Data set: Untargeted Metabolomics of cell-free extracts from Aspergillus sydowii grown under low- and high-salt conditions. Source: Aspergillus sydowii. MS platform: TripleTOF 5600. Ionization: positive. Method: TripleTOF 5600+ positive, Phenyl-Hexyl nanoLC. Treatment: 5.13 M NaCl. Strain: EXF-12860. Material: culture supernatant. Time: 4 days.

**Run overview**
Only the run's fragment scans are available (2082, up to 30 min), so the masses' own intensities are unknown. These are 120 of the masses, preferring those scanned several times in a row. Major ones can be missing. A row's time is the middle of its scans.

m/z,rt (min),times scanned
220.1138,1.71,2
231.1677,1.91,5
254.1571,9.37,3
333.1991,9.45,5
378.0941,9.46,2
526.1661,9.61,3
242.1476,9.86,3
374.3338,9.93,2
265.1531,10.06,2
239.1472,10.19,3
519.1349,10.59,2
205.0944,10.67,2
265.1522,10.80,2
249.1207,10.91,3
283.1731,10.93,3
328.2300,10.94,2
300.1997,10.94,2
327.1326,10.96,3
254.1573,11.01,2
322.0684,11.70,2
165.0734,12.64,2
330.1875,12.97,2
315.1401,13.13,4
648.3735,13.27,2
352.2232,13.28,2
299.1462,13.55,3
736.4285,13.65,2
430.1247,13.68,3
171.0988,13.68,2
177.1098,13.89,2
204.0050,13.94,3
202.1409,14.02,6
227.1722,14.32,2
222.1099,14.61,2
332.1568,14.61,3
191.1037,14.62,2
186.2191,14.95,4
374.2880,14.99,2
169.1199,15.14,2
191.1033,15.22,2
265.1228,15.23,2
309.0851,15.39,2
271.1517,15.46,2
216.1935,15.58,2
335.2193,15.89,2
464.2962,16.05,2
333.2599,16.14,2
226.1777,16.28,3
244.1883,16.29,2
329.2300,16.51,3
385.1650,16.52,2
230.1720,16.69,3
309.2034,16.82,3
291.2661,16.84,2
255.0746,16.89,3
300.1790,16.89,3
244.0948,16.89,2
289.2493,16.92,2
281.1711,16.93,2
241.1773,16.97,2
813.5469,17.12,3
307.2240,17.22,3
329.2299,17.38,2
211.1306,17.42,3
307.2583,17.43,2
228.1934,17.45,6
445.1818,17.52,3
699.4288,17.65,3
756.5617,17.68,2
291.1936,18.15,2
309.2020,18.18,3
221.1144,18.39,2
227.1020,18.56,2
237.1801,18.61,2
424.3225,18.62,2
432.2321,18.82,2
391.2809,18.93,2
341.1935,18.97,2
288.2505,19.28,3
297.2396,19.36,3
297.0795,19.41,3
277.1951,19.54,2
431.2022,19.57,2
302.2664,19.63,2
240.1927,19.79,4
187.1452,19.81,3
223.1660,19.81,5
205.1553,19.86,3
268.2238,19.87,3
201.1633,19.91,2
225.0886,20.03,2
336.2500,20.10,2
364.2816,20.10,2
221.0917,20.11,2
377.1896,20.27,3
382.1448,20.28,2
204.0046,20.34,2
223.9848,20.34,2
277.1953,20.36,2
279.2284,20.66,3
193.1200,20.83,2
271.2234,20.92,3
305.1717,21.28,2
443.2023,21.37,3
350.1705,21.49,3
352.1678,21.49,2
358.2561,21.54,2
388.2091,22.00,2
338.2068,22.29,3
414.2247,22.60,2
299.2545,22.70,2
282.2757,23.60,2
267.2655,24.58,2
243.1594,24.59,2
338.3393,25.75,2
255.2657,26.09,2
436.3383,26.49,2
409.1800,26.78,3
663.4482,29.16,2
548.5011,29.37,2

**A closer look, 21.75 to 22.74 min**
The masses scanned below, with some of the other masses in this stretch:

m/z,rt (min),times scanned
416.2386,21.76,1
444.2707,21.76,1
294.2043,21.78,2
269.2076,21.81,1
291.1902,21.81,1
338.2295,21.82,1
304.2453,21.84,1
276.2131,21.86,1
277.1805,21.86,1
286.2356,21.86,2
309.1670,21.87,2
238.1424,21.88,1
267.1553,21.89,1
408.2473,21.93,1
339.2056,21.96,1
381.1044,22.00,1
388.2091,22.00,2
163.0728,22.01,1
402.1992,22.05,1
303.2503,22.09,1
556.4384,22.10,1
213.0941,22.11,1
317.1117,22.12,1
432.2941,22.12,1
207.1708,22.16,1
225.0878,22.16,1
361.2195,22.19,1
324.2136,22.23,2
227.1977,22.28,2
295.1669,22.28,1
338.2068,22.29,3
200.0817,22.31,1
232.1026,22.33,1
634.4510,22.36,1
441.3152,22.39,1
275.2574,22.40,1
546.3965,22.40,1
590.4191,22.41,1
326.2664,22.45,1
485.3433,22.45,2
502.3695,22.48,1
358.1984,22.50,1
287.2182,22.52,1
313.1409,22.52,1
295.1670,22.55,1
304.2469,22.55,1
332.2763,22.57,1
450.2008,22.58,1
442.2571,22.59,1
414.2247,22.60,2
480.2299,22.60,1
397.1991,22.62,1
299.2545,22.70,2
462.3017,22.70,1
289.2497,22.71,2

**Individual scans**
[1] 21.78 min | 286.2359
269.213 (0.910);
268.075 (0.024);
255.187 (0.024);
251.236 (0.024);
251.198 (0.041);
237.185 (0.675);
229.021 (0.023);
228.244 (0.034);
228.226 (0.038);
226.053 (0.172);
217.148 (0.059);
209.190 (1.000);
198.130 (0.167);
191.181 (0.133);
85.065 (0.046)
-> Best ion formula, uncertain: C16H32NO3+. A better scan would help confirm this. Confidence 0.75.
Fragment ions: 237.185 C15H25O2+; 209.190 C14H25O+; 85.065 C5H9O+

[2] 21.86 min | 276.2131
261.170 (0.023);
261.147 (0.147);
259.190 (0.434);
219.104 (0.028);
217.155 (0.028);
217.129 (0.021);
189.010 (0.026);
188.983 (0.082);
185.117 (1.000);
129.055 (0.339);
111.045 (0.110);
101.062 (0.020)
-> Composition C14H30NO4+; not identified further. Some main peaks are unassigned, so the spectrum may be mixed.

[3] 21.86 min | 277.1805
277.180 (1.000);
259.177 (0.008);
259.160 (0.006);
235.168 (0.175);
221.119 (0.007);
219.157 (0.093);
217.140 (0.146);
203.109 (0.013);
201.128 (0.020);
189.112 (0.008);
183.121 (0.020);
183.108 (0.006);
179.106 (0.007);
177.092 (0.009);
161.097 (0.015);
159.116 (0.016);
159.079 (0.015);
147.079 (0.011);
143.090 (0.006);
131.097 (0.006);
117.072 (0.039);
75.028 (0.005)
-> Best ion formula, uncertain: C17H25O3+.

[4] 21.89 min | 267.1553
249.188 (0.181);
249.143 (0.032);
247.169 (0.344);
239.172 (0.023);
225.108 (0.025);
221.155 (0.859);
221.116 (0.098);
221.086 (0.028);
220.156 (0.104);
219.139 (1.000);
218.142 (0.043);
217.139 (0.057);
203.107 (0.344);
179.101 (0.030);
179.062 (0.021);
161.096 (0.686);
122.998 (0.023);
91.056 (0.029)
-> Best ion formula, uncertain: C15H23O4+. The call may need more than this one scan. Confidence 0.65.
Fragment ions: 221.155 C14H21O2+; 221.116 C13H17O3+; 203.107 C13H15O2+; 161.096 C11H13O+

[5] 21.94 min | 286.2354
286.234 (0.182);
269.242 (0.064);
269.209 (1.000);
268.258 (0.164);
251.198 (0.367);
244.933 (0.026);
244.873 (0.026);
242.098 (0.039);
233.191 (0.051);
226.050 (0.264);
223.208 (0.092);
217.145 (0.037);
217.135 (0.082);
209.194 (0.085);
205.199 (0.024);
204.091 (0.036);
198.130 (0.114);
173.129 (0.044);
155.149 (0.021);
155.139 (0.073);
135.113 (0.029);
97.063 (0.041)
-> Best ion formula, uncertain: C16H32NO3+. A better scan would help confirm this.

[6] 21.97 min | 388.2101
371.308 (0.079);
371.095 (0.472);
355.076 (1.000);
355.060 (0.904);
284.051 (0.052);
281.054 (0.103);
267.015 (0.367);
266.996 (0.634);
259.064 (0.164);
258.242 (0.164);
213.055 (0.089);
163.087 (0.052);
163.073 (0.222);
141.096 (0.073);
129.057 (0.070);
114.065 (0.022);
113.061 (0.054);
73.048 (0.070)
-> Reads as siloxane background ion. A better scan would help confirm this. Confidence 0.93.

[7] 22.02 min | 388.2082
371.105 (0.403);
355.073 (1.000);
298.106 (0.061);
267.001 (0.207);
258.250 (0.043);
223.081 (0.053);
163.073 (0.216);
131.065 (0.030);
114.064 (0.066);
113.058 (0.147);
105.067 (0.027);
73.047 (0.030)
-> Reads as siloxane background ion. Confidence 0.95.

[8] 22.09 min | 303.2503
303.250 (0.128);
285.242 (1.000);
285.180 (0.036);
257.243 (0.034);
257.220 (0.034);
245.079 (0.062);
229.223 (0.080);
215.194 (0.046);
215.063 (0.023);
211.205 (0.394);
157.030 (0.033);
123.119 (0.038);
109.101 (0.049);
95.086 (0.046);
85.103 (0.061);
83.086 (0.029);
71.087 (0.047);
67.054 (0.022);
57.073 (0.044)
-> A weak lead: MG 14:0, C17H34O4, [M+H]+. A better scan would help confirm this. Confidence 0.51.
Fragment ions: 303.250 C17H35O4+ precursor; 285.242 C17H33O3+; 211.205 C14H27O+; 109.101 C8H13+; 95.086 C7H11+

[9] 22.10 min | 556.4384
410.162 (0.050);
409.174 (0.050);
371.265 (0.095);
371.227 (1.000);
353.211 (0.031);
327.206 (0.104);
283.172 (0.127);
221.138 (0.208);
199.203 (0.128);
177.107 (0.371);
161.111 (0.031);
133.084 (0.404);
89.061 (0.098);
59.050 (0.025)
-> Tentatively Octaethylene glycol monododecyl ether, CCCCCCCCCCCCOCCOCCOCCOCCOCCOCCOCCOCCO or a related isomer (C28H58O9, [M+NH4]+). Confidence 0.63. Likely class: Organooxygen compounds. A better scan would help confirm this.
Fragment ions: 371.227 C16H35O9+; 221.138 C10H21O5+

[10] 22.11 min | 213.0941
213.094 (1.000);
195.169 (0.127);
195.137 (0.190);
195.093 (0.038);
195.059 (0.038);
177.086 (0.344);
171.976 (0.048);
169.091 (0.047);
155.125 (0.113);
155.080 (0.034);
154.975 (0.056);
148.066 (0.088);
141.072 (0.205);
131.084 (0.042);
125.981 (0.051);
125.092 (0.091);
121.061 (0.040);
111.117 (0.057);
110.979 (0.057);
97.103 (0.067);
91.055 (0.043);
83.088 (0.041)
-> By mass alone: 111.117 C8H15+.

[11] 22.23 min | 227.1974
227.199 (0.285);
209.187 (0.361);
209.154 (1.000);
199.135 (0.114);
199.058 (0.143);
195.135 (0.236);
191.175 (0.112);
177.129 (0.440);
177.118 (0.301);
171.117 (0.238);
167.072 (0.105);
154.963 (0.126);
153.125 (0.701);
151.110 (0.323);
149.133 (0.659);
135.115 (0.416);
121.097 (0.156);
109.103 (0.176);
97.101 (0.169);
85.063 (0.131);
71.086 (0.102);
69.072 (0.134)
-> Composition C14H27O2+; not identified further. A better scan would help confirm this.

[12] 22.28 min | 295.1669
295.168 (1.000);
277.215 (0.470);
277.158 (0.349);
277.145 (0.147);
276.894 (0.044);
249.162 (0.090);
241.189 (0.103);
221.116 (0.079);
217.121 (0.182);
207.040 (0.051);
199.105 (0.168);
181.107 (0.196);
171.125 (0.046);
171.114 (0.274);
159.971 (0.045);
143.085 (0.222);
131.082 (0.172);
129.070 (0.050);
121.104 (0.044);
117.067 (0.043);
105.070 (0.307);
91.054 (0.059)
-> Composition C20H23O2+; not identified further.

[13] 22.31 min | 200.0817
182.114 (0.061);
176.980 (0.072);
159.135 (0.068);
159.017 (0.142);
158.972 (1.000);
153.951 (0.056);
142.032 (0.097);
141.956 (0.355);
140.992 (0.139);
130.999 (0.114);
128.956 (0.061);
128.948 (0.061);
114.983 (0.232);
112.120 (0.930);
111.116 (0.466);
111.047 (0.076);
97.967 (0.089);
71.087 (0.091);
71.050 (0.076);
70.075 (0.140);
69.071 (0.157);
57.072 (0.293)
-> By mass alone: 111.116 C8H15+, 71.050 C4H7O+, 69.071 C5H9+.

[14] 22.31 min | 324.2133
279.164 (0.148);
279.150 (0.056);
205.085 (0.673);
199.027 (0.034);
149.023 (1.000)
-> C18H30NO4+; most likely C18H26O4 as [M+NH4]+. No structure assigned. Confidence 0.88. Likely class: Benzene and substituted derivatives. A better scan would help confirm this.
Fragment ions: 149.023 C8H5O3+

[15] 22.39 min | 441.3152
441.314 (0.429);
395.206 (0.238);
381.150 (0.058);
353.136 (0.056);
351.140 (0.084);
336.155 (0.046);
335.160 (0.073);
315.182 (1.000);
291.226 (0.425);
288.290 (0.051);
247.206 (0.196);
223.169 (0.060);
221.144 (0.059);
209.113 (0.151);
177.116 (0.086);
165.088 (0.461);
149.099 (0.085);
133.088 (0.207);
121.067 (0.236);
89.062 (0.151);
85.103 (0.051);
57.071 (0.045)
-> Best ion formula, uncertain: C25H45O6+. A better scan would help confirm this.

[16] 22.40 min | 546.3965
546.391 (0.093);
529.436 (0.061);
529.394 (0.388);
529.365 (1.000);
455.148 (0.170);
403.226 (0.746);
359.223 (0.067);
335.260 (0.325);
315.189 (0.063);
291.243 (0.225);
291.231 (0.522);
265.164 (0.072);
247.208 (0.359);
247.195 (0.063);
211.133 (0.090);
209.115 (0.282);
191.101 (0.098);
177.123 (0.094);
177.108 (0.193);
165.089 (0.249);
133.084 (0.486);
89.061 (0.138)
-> Best ion formula, uncertain: C29H56NO8+. This ion alone may not settle the call. Some main peaks are unassigned, so the spectrum may be mixed.

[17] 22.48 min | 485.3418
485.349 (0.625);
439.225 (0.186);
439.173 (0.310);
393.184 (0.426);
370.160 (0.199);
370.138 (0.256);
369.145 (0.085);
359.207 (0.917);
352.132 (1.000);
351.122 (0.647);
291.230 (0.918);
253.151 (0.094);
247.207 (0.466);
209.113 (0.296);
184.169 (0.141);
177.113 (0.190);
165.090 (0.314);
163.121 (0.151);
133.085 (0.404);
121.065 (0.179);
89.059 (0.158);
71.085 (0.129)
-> Best ion formula, uncertain: C27H49O7+. A better scan would help confirm this.

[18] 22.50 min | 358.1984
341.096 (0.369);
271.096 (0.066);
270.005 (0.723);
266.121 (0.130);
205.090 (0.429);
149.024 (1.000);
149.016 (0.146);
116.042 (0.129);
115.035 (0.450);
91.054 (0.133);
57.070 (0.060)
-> Best ion formula, uncertain: C21H28NO4+.

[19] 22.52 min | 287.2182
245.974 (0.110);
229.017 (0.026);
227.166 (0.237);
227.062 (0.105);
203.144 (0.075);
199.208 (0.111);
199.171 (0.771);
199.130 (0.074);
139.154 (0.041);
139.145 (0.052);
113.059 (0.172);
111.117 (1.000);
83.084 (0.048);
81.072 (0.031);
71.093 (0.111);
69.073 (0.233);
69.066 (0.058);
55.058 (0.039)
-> Composition C16H31O4+; not identified further. A better scan would help confirm this.

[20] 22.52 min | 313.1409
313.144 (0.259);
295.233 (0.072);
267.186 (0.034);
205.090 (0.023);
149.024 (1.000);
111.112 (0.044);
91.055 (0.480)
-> Likely Benzyl butyl phthalate, CCCCOC(=O)c1ccccc1C(=O)OCc1ccccc1 or a close isomer (C19H20O4, [M+H]+). A better scan would help confirm this. Confidence 0.84.
Fragment ions: 313.144 C19H21O4+ precursor; 149.024 C8H5O3+

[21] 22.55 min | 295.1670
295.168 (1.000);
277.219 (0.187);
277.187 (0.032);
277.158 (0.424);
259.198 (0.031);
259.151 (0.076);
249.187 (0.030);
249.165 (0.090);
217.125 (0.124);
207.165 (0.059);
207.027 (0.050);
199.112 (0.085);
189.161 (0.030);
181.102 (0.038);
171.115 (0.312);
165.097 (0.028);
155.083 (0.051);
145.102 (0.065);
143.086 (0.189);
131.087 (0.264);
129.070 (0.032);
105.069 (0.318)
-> Composition C20H23O2+; not identified further. A better scan would help confirm this.

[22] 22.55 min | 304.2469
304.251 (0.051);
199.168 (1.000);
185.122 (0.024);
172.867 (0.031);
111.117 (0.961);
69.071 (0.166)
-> [M+NH4]+ of C16H30O4, probably 2,2,4-Trimethyl-1,3-pentadienol diisobutyrate, CC(C)C(=O)OCC(C)(C)C(OC(=O)C(C)C)C(C)C. Confidence 0.87. Likely class: Carboxylic acids and derivatives.
Possible structures for C16H30O4 [M+NH4]+ (probability): 2,2,4-Trimethyl-1,3-pentadienol diisobutyrate, CC(C)C(=O)OCC(C)(C)C(OC(=O)C(C)C)C(C)C, p=87%; not listed, p=13%
Fragment ions: 304.251 C16H34NO4+ precursor; 199.168 C12H23O2+; 111.117 C8H15+

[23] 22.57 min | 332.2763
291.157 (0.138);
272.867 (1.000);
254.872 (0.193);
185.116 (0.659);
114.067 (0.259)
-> Best ion formula, uncertain: C18H38NO4+.

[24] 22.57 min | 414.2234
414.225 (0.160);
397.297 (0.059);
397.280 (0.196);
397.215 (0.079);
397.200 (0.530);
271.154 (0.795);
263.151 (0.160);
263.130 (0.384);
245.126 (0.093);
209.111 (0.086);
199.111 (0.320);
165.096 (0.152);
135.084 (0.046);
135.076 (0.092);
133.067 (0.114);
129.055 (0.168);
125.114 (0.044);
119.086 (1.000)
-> Composition C24H32NO5+; not identified further. A better scan would help confirm this. Confidence 0.97.
Fragment ions: 414.225 C24H32NO5+ precursor; 397.200 C24H29O5+; 271.154 C14H23O5+; 263.151 C15H21NO3+•; 263.130 C18H17NO+•; 199.111 C14H15O+; 129.055 C6H9O3+; 119.086 C9H11+

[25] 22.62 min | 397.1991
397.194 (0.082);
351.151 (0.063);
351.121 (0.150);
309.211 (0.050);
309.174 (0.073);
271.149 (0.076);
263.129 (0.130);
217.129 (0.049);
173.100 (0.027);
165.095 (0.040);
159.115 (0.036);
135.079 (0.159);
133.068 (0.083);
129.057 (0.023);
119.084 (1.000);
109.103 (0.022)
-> Composition C24H29O5+; not identified further. This ion alone may not settle the call. Confidence 0.94.
Fragment ions: 271.149 C21H19+; 263.129 C15H19O4+; 119.084 C9H11+

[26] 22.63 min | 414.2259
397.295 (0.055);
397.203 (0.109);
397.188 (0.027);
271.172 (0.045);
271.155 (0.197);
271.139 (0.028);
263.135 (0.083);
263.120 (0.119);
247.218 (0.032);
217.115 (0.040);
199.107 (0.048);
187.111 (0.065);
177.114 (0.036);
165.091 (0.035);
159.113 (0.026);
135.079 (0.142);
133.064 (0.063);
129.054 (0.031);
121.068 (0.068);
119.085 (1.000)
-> Best ion formula, uncertain: C24H32NO5+. A better scan would help confirm this. Confidence 0.62.
Fragment ions: 271.155 C14H23O5+; 187.111 C13H15O+; 133.064 C9H9O+; 119.085 C9H11+

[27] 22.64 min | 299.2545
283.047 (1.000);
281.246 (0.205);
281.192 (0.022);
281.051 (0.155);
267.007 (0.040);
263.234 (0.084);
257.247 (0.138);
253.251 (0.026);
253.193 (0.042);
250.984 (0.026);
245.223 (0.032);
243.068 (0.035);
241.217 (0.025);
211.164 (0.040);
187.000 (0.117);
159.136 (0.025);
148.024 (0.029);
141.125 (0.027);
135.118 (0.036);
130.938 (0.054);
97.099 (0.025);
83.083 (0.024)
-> Best ion formula, uncertain: C18H35O3+. Some main peaks are unassigned, so the spectrum may be mixed.

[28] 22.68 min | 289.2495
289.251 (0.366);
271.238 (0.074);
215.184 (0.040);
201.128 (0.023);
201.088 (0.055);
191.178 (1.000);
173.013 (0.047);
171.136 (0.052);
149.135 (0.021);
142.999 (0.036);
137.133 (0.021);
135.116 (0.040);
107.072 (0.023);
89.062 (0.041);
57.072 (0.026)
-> Candidate ion formulas, none certain: C20H33O+, score 0.81.

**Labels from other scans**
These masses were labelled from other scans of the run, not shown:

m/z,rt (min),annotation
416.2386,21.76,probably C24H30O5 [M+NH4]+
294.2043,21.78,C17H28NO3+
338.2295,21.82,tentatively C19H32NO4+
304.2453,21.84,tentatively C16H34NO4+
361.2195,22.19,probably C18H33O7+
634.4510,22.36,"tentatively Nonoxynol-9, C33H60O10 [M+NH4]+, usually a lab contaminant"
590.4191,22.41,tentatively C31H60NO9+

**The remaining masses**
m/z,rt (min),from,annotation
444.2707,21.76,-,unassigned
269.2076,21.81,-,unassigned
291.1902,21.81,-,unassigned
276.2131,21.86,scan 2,probably C14H30NO4+ (the spectrum may be mixed)
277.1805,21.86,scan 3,tentatively C17H25O3+
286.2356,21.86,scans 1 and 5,tentatively C16H32NO3+
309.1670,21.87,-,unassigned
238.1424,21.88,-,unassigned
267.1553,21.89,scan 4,tentatively C15H23O4+
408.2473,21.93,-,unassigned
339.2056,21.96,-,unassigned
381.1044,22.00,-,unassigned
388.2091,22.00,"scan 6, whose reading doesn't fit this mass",unassigned
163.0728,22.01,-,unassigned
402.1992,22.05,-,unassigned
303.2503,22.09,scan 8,"tentatively MG 14:0, C17H34O4 [M+H]+"
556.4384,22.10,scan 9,"tentatively Octaethylene glycol monododecyl ether or an isomer, C28H58O9 [M+NH4]+, usually a lab contaminant"
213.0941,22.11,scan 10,unassigned
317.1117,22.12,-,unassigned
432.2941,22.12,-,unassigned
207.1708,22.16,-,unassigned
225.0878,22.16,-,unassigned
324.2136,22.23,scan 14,probably C18H26O4 [M+NH4]+
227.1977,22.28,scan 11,probably C14H27O2+
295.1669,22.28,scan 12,probably C20H23O2+
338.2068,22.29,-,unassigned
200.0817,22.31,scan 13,unassigned
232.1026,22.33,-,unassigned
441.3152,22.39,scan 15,tentatively C25H45O6+
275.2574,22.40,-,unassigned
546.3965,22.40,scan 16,tentatively C29H56NO8+ (the spectrum may be mixed)
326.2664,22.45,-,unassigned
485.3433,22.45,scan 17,tentatively C27H49O7+
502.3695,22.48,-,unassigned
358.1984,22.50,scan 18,tentatively C21H28NO4+
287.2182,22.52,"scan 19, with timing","probably [M+H]+ of the molecule that gives 304.2469 (C16H30O4), usually a lab contaminant"
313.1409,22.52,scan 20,"likely Benzyl butyl phthalate or an isomer, C19H20O4 [M+H]+, usually a lab contaminant"
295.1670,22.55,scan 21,probably C20H23O2+
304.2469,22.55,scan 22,"likely 2,2,4-Trimethyl-1,3-pentadienol diisobutyrate, C16H30O4 [M+NH4]+, usually a lab contaminant"
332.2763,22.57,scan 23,tentatively C18H38NO4+
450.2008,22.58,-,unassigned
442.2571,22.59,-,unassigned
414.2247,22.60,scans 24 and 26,probably C24H32NO5+
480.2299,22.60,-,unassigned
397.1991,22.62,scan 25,probably C24H29O5+
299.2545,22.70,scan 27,tentatively C18H35O3+ (the spectrum may be mixed)
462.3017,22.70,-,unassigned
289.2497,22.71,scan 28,unassigned

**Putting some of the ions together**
- At 22.55 min, 2 masses probably come from one molecule, likely 2,2,4-Trimethyl-1,3-pentadienol diisobutyrate (C16H30O4), usually a lab contaminant: 304.2469 [M+NH4]+ and 287.2182 [M+H]+.